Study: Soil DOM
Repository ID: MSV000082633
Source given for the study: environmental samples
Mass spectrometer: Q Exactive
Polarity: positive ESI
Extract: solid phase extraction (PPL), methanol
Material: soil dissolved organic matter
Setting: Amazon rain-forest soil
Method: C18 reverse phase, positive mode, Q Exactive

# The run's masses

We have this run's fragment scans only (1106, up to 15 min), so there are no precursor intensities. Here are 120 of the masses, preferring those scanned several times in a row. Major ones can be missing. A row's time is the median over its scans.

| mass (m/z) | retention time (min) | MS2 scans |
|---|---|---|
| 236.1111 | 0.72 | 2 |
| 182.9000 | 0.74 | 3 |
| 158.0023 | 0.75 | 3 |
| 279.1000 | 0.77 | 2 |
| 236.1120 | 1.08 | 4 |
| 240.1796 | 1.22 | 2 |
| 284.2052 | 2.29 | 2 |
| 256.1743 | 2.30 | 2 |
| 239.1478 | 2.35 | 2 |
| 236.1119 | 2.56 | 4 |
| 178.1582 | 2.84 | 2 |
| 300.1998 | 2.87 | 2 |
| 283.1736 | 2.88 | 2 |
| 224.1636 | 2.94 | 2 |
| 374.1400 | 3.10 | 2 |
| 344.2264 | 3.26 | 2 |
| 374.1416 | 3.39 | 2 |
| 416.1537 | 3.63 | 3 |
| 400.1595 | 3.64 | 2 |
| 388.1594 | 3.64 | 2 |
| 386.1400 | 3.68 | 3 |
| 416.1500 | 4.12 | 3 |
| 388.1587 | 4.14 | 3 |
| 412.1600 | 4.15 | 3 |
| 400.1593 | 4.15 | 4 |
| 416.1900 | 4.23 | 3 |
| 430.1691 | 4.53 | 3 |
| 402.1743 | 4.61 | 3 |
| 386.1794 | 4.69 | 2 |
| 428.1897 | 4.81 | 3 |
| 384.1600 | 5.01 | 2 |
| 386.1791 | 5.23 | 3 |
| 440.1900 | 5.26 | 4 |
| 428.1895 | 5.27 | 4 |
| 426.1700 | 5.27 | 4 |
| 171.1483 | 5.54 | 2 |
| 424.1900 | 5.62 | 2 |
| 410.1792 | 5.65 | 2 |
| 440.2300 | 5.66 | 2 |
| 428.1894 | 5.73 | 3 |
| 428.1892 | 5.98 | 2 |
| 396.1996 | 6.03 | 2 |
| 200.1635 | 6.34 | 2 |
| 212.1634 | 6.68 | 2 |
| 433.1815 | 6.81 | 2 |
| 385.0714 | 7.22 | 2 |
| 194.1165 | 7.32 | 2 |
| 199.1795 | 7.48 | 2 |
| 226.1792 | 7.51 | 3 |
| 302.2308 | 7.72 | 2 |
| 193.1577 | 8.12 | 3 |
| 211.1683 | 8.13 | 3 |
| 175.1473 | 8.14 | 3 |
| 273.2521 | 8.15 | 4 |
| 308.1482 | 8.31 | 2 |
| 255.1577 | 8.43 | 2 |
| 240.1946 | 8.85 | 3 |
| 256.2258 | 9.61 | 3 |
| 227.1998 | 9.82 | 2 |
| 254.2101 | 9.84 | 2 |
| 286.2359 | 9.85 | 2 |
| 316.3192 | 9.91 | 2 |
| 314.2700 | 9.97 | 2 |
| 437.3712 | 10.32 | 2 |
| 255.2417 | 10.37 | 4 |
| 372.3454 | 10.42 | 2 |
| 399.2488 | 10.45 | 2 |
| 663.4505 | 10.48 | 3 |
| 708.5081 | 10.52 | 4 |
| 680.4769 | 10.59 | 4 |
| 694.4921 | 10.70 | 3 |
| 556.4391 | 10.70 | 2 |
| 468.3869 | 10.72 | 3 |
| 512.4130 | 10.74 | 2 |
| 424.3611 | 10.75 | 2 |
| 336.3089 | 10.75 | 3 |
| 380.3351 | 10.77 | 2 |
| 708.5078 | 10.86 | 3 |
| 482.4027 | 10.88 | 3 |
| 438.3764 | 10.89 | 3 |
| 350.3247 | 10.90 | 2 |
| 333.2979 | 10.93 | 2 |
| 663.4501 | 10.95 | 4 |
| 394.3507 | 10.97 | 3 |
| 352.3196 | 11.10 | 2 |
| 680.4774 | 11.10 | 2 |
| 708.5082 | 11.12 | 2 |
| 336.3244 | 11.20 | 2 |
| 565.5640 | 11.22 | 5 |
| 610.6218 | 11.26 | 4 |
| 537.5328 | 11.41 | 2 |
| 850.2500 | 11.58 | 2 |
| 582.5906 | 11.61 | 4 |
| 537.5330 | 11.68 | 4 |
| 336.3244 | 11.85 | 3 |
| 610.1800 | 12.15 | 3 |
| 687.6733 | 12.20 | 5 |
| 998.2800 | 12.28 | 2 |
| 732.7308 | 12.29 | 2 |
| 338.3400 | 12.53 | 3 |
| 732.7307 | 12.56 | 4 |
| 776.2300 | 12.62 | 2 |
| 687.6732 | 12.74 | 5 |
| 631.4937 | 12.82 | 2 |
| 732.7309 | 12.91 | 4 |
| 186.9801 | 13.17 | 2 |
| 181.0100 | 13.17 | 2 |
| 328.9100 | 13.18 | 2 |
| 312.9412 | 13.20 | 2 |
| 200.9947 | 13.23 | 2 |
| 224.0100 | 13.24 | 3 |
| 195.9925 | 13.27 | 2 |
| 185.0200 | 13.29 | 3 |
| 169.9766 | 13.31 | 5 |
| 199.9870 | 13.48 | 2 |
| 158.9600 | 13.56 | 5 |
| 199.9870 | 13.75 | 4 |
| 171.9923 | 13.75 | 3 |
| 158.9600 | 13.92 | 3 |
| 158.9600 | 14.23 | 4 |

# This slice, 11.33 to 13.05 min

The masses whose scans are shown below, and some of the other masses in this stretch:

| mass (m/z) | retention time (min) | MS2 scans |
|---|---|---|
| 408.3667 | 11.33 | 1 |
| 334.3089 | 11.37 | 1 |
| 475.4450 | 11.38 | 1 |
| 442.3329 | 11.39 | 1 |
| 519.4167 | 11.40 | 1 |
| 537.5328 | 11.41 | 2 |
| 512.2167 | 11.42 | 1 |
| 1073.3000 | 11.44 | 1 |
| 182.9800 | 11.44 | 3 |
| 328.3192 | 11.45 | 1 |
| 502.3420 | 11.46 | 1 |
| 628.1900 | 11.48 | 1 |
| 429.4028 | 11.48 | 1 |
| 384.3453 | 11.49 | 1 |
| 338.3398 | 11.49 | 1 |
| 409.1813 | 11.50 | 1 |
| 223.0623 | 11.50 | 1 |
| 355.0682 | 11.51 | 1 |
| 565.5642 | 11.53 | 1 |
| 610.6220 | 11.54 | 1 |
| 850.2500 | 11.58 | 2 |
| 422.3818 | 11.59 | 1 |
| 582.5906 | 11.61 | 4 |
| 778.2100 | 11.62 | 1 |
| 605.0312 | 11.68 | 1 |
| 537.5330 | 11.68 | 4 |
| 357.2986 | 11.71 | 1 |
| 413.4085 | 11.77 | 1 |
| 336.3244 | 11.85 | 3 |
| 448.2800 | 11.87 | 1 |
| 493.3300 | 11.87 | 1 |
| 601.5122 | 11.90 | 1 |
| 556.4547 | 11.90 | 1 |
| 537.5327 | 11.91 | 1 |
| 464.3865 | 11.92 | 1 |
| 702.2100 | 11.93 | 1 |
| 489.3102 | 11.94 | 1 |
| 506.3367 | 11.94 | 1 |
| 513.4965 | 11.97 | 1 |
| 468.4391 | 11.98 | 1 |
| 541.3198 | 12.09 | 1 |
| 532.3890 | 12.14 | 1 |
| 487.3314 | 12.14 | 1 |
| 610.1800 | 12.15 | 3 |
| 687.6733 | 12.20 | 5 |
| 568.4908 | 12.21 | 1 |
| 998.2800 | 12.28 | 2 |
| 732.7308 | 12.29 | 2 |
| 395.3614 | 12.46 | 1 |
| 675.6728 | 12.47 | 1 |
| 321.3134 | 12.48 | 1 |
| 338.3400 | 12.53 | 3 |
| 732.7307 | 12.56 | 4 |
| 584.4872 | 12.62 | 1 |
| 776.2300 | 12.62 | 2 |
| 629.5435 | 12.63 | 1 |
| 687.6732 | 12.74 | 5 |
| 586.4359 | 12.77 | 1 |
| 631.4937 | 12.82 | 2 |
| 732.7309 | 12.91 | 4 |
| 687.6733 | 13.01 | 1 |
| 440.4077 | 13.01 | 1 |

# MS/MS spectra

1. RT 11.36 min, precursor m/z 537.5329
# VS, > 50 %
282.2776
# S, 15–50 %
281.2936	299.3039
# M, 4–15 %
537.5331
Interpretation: Ion formula C34H69N2O2+; adduct and structure open.
Peak assignments:
  537.5331 precursor
  299.3039 C18H39N2O+
  282.2776 C18H36NO+
  281.2936 C18H37N2+

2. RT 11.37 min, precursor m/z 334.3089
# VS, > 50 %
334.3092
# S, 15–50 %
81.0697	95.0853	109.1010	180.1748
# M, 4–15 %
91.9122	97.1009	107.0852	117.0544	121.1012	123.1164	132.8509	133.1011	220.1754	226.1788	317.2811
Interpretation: Ion formula C22H40NO+; adduct and structure open.
Peak assignments:
  334.3092 precursor
  180.1748 C12H22N+
  133.1011 C10H13+
  123.1164 C9H15+
  121.1012 C9H13+
  109.1010 C8H13+
  107.0852 C8H11+
  97.1009 C7H13+
  95.0853 C7H11+
  81.0697 C6H9+

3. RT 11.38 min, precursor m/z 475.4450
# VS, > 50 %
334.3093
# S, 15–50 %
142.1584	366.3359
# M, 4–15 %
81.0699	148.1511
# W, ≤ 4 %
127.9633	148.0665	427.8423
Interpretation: By mass alone: 142.1584 C9H20N+, 81.0699 C6H9+. No confident formula. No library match.

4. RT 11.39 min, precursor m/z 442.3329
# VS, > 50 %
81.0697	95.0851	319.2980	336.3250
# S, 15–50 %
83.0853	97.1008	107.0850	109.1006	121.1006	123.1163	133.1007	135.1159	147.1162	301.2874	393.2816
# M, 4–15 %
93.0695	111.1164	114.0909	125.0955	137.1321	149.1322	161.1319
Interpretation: Tentative composition C25H48NO3S+. A better scan would help confirm this.
Peak assignments:
  393.2816 C24H41O2S+
  336.3250 C22H42NO+
  319.2980 C22H39O+
  301.2874 C22H37+
  161.1319 C12H17+
  149.1322 C11H17+
  147.1162 C11H15+
  137.1321 C10H17+
  135.1159 C10H15+
  133.1007 C10H13+
  125.0955 C8H13O+
  123.1163 C9H15+
  121.1006 C9H13+
  114.0909 C6H12NO+
  111.1164 C8H15+
  109.1006 C8H13+
  107.0850 C8H11+
  97.1008 C7H13+
  95.0851 C7H11+
  93.0695 C7H9+
  83.0853 C6H11+
  81.0697 C6H9+

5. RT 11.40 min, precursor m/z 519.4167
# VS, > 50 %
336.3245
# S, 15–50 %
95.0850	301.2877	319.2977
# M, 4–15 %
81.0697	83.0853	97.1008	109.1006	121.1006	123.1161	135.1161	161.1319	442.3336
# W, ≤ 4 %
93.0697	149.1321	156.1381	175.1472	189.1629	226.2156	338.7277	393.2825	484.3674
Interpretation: Tentative composition C28H59N2O4S+.
Peak assignments:
  442.3336 C25H48NO3S+
  336.3245 C22H42NO+
  161.1319 C12H17+
  135.1161 C10H15+
  123.1161 C9H15+
  121.1006 C9H13+
  109.1006 C8H13+
  97.1008 C7H13+
  95.0850 C7H11+
  83.0853 C6H11+
  81.0697 C6H9+

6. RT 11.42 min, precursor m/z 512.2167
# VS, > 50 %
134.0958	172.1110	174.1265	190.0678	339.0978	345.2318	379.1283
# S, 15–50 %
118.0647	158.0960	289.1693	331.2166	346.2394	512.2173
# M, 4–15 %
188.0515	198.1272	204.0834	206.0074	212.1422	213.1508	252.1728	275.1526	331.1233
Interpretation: Tentative composition C31H34N3S2+.
Peak assignments:
  512.2173 precursor
  379.1283 C22H23N2S2+
  346.2394 C24H30N2+•
  345.2318 C24H29N2+
  339.0978 C19H19N2S2+
  289.1693 C20H21N2+
  275.1526 C19H19N2+
  252.1728 C18H22N+
  212.1422 C15H18N+
  206.0074 C10H8NS2+
  204.0834 C12H14NS+
  198.1272 C14H16N+
  190.0678 C11H12NS+
  188.0515 C11H10NS+
  174.1265 C12H16N+
  172.1110 C12H14N+
  158.0960 C11H12N+
  134.0958 C9H12N+
  118.0647 C8H8N+

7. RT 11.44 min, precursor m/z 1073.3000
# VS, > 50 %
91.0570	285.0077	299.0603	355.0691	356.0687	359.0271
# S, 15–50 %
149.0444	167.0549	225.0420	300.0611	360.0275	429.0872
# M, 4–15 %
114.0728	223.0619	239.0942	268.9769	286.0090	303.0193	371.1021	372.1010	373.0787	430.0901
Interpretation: Reads as siloxane background ion.

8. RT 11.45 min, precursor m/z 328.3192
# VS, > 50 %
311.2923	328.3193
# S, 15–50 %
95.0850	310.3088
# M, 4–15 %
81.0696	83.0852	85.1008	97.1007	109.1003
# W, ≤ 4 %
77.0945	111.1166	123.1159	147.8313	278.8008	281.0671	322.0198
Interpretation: [M+H]+ of C20H41NO2; probably NAE 18:0, CCCCCCCCCCCCCCCCCC(=O)NCCO or a near isomer.
Peak assignments:
  328.3193 precursor
  311.2923 C20H39O2+ loss of NH3
  310.3088 C20H40NO+ loss of H2O
  123.1159 C9H15+
  111.1166 C8H15+
  109.1003 C8H13+
  97.1007 C7H13+
  95.0850 C7H11+
  85.1008 C6H13+
  83.0852 C6H11+
  81.0696 C6H9+

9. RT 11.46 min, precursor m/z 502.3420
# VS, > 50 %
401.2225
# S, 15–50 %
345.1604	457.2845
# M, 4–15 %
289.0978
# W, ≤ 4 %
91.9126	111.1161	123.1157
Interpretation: Losses from the precursor: C2H7N to 457.2845. Candidate ion formulas, none certain: C30H49NO3P+, score 0.26. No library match.

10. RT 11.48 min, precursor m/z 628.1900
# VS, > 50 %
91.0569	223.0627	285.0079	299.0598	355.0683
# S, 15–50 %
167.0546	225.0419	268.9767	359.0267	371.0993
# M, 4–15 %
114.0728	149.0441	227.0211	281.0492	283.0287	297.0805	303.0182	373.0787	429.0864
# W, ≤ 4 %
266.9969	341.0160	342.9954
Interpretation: Reads as siloxane background ion.

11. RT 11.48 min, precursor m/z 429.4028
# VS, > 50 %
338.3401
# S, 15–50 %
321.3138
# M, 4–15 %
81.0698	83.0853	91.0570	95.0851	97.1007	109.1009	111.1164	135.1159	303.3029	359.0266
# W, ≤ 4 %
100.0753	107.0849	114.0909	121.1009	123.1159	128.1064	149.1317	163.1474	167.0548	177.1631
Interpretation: Tentative composition C25H53N2O3+.
Peak assignments:
  338.3401 C22H44NO+ loss of C3H9NO2
  321.3138 C22H41O+
  303.3029 C22H39+
  135.1159 C10H15+
  111.1164 C8H15+
  109.1009 C8H13+
  97.1007 C7H13+
  95.0851 C7H11+
  83.0853 C6H11+
  81.0698 C6H9+

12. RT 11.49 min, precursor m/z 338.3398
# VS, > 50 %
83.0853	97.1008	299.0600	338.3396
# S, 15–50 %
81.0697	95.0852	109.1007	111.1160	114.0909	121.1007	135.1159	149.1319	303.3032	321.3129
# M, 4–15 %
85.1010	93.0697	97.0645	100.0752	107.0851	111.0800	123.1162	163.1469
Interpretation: Ion formula C22H44NO+; adduct and structure open.
Peak assignments:
  338.3396 precursor
  321.3129 C22H41O+ loss of NH3
  303.3032 C22H39+ loss of H2O + NH3
  163.1469 C12H19+
  149.1319 C11H17+
  135.1159 C10H15+
  123.1162 C9H15+
  121.1007 C9H13+
  114.0909 C6H12NO+
  111.1160 C8H15+
  111.0800 C7H11O+
  109.1007 C8H13+
  107.0851 C8H11+
  100.0752 C5H10NO+
  97.1008 C7H13+
  97.0645 C6H9O+
  95.0852 C7H11+
  93.0697 C7H9+
  85.1010 C6H13+
  83.0853 C6H11+
  81.0697 C6H9+

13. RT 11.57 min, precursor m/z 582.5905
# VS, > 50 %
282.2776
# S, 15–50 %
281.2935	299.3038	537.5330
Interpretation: Tentatively N-[2-(hexadecanoylamino)ethyl]octadecanamide, CCCCCCCCCCCCCCCCCC(=O)NCCNC(=O)CCCCCCCCCCCCCCC or a related isomer (C36H72N2O2, [M+NH4]+).
Peak assignments:
  537.5330 C34H69N2O2+ loss of C2H7N
  299.3038 C18H39N2O+
  282.2776 C18H36NO+
  281.2935 C18H37N2+

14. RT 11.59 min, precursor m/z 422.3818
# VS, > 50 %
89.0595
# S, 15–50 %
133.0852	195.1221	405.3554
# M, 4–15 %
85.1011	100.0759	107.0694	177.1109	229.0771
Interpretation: Tentatively 2-[2-[2-(2-pentadecoxyethoxy)ethoxy]ethoxy]ethanol, CCCCCCCCCCCCCCCOCCOCCOCCOCCO or a related isomer (C23H48O5, [M+NH4]+). Likely class: Organooxygen compounds.
Peak assignments:
  405.3554 C23H49O5+ loss of NH3
  195.1221 C8H19O5+
  107.0694 C4H11O3+
  85.1011 C6H13+

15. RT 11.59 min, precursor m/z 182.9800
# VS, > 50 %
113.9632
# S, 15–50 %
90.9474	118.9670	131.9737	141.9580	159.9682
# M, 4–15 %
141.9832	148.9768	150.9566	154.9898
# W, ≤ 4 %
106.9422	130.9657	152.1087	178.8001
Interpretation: Reads as inorganic or metal-containing ion.

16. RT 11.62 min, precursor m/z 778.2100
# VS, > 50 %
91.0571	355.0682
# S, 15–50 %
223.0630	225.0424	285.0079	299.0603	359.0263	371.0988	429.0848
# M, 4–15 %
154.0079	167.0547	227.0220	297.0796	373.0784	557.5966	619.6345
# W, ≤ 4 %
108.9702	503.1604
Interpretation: Reads as siloxane background ion.

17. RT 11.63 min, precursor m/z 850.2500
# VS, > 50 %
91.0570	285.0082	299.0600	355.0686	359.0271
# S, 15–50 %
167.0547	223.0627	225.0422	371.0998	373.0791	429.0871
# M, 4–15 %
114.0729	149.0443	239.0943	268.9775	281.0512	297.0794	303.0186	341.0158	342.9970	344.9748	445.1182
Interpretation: Reads as siloxane background ion.

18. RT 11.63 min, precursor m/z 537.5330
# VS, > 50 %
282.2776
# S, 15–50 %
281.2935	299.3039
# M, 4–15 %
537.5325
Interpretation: [M+H]+ of C34H68N2O2; probably N-[2-(hexadecanoylamino)ethyl]hexadecanamide, CCCCCCCCCCCCCCCC(=O)NCCNC(=O)CCCCCCCCCCCCCCC or a near isomer.
Peak assignments:
  537.5325 precursor
  299.3039 C18H39N2O+
  282.2776 C18H36NO+
  281.2935 C18H37N2+

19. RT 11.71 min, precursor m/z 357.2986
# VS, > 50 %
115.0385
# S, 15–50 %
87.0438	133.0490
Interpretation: Likely formula C21H40O4 ([M+H]+, ion C21H41O4+).
Peak assignments:
  133.0490 C5H9O4+
  115.0385 C5H7O3+
  87.0438 C4H7O2+
Chance of each structure for C21H40O4 [M+H]+:
  9% CCCC(CCC)COC(=O)CCCC(=O)OCC(CCC)CCC
  4% bis(2-ethylhexyl) pentanedioate, CCCCC(CC)COC(=O)CCCC(=O)OCC(CC)CCCC
  3% dioctan-2-yl pentanedioate, CCCCCCC(C)OC(=O)CCCC(=O)OC(C)CCCCCC
  84% none of these

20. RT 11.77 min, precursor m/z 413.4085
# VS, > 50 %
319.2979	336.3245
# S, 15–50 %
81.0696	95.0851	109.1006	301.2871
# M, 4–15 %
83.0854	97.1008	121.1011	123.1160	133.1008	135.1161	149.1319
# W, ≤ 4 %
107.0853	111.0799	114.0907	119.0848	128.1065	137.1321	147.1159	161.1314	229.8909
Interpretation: By mass alone: 135.1161 C10H15+, 133.1008 C10H13+, 123.1160 C9H15+, 121.1011 C9H13+, 109.1006 C8H13+, 97.1008 C7H13+, 95.0851 C7H11+, 83.0854 C6H11+, 81.0696 C6H9+. Candidate ion formulas, none certain: C25H53N2O2+, score 0.24. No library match.

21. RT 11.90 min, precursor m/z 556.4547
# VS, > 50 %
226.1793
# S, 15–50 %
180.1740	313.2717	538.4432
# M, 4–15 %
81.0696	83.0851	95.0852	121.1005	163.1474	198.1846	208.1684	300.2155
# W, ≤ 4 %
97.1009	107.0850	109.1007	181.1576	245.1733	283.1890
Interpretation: Likely formula C32H61NO6 ([M+H]+, ion C32H62NO6+).
Peak assignments:
  538.4432 C32H60NO5+ loss of H2O
  313.2717 C19H37O3+
  300.2155 C16H30NO4+
  226.1793 C13H24NO2+
  208.1684 C13H22NO+
  198.1846 C12H24NO+
  180.1740 C12H22N+
  163.1474 C12H19+
  121.1005 C9H13+
  95.0852 C7H11+
  83.0851 C6H11+
  81.0696 C6H9+
Chance of each structure for C32H61NO6 [M+H]+:
  10% CCCCCCCCCCCCCCCC(=O)OC(CO)COC(=O)CCCCCCCCCCCC(N)=O (in silico)
  90% none of these

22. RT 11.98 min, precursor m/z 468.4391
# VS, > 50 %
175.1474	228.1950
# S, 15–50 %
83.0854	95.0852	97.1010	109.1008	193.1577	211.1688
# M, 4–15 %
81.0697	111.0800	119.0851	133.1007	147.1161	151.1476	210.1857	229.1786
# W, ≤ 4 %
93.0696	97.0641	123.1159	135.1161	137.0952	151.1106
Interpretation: Formula C29H57NO3 ([M+H]+), rings plus double bonds: 2. No structure assigned.
Peak assignments:
  229.1786 C13H25O3+
  228.1950 C13H26NO2+
  211.1688 C13H23O2+
  193.1577 C13H21O+
  175.1474 C13H19+
  151.1476 C11H19+
  147.1161 C11H15+
  133.1007 C10H13+
  119.0851 C9H11+
  111.0800 C7H11O+
  109.1008 C8H13+
  97.1010 C7H13+
  95.0852 C7H11+
  83.0854 C6H11+
  81.0697 C6H9+

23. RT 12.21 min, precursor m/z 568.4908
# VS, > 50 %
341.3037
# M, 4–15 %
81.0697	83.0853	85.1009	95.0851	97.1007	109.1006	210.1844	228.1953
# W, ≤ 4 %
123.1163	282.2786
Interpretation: Likely formula C34H65NO5 ([M+H]+, ion C34H66NO5+).
Peak assignments:
  341.3037 C21H41O3+
  228.1953 C13H26NO2+
  210.1844 C13H24NO+
  109.1006 C8H13+
  97.1007 C7H13+
  95.0851 C7H11+
  85.1009 C6H13+
  83.0853 C6H11+
  81.0697 C6H9+

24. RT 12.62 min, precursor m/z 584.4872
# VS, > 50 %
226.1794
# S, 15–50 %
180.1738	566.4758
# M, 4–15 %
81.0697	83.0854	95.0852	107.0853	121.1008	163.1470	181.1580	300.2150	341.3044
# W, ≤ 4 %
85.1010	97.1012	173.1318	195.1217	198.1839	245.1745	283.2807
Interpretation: Likely formula C34H65NO6 ([M+H]+, ion C34H66NO6+).
Peak assignments:
  566.4758 C34H64NO5+ loss of H2O
  341.3044 C21H41O3+
  300.2150 C16H30NO4+
  226.1794 C13H24NO2+
  181.1580 C12H21O+
  180.1738 C12H22N+
  163.1470 C12H19+
  121.1008 C9H13+
  107.0853 C8H11+
  95.0852 C7H11+
  83.0854 C6H11+
  81.0697 C6H9+
Chance of each structure for C34H65NO6 [M+H]+:
  13% CCCCCCCCCCCCCCCCCC(=O)OC(CO)COC(=O)CCCCCCCCCCCC(N)=O (in silico)
  87% none of these

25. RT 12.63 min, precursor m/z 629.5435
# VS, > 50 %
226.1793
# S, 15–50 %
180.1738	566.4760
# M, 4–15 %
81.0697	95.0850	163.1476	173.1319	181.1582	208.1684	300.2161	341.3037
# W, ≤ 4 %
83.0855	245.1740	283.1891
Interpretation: Likely formula C36H69NO6 ([M+NH4]+, ion C36H73N2O6+).
Peak assignments:
  566.4760 C34H64NO5+
  341.3037 C21H41O3+
  300.2161 C16H30NO4+
  226.1793 C13H24NO2+
  208.1684 C13H22NO+
  181.1582 C12H21O+
  180.1738 C12H22N+
  173.1319 C13H17+
  163.1476 C12H19+
  95.0850 C7H11+
  81.0697 C6H9+
Chance of each structure for C36H69NO6 [M+NH4]+:
  13% CCCCCCCCCCCCCCCCCCCC(=O)OC(CO)COC(=O)CCCCCCCCCCCC(N)=O (in silico)
  87% none of these

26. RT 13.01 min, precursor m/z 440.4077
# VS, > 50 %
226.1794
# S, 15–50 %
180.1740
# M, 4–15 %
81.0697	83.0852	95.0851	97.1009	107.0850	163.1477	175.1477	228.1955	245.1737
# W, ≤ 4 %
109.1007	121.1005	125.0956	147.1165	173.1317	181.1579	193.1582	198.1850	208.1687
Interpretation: Best formula C27H53NO3 as [M+H]+; not identified further.
Peak assignments:
  228.1955 C13H26NO2+
  226.1794 C13H24NO2+
  180.1740 C12H22N+
  175.1477 C13H19+
  163.1477 C12H19+
  107.0850 C8H11+
  97.1009 C7H13+
  95.0851 C7H11+
  83.0852 C6H11+
  81.0697 C6H9+

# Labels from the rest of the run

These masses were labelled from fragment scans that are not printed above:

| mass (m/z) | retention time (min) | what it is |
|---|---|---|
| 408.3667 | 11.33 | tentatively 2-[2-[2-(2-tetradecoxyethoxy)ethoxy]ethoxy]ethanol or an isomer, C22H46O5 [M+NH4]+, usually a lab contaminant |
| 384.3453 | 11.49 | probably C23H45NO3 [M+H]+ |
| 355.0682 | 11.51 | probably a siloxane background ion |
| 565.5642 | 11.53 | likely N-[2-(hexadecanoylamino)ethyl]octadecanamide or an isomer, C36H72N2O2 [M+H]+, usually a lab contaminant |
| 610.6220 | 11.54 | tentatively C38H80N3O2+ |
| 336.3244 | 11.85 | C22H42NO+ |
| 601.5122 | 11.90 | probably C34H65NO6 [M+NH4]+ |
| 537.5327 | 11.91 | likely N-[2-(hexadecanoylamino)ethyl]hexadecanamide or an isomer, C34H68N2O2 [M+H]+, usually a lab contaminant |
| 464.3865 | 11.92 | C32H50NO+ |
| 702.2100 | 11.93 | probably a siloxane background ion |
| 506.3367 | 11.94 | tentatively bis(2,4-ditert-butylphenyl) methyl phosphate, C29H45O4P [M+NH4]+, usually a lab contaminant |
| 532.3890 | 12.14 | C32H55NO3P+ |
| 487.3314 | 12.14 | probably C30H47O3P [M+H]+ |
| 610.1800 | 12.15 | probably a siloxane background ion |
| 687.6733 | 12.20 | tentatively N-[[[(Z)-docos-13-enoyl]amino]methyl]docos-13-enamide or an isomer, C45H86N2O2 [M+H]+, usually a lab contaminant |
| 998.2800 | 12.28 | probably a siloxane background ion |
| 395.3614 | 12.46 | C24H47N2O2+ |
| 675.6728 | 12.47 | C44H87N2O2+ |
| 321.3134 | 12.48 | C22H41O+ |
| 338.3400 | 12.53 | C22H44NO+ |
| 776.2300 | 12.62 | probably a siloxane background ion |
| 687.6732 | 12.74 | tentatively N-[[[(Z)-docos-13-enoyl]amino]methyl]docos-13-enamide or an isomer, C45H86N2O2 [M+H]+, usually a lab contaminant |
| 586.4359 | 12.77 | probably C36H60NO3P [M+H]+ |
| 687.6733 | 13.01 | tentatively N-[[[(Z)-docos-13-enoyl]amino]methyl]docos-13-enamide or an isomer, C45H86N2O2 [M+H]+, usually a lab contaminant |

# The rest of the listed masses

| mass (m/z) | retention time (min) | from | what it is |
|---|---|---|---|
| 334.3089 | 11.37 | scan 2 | C22H40NO+ |
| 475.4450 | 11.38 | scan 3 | unknown |
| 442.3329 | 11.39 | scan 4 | tentatively C25H48NO3S+ |
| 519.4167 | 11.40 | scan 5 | tentatively C28H59N2O4S+ |
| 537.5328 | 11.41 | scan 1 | C34H69N2O2+ |
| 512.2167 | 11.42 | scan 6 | tentatively C31H34N3S2+ |
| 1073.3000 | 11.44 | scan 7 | probably a siloxane background ion |
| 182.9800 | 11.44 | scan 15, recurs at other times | probably an inorganic or metal-containing ion (perhaps background, or a peak's tail) |
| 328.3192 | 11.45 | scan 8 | likely NAE 18:0 or an isomer, C20H41NO2 [M+H]+ |
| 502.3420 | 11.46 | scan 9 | unknown |
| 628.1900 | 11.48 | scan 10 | probably a siloxane background ion |
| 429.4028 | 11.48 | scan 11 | tentatively C25H53N2O3+ |
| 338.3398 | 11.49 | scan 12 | C22H44NO+ |
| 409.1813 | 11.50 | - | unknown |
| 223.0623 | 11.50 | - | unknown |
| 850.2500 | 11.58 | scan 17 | probably a siloxane background ion |
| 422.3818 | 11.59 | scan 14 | tentatively 2-[2-[2-(2-pentadecoxyethoxy)ethoxy]ethoxy]ethanol or an isomer, C23H48O5 [M+NH4]+, usually a lab contaminant |
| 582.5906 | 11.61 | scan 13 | tentatively N-[2-(hexadecanoylamino)ethyl]octadecanamide or an isomer, C36H72N2O2 [M+NH4]+, usually a lab contaminant |
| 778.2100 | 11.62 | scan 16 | probably a siloxane background ion |
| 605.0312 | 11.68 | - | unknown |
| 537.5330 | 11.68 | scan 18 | likely N-[2-(hexadecanoylamino)ethyl]hexadecanamide or an isomer, C34H68N2O2 [M+H]+, usually a lab contaminant |
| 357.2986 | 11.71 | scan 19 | probably C21H40O4 [M+H]+ |
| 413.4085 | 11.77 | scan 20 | unknown |
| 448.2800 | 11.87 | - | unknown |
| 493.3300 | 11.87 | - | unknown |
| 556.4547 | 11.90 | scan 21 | probably C32H61NO6 [M+H]+ |
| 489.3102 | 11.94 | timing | probably [M+H]+ of the molecule that gives 506.3367 (tentatively bis(2,4-ditert-butylphenyl) methyl phosphate), usually a lab contaminant |
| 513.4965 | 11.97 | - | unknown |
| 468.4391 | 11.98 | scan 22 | probably C29H57NO3 [M+H]+ |
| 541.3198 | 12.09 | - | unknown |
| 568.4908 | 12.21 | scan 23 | probably C34H65NO5 [M+H]+ |
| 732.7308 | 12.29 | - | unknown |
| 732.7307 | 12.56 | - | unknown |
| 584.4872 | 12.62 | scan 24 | probably C34H65NO6 [M+H]+ |
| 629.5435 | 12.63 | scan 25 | probably C36H69NO6 [M+NH4]+ |
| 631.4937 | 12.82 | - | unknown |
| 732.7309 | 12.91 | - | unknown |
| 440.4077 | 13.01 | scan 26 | probably C27H53NO3 [M+H]+ |

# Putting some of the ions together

- At 11.94 min, 2 masses probably come from one molecule, tentatively bis(2,4-ditert-butylphenyl) methyl phosphate (C29H45O4P), usually a lab contaminant: 506.3367 [M+NH4]+ and 489.3102 [M+H]+.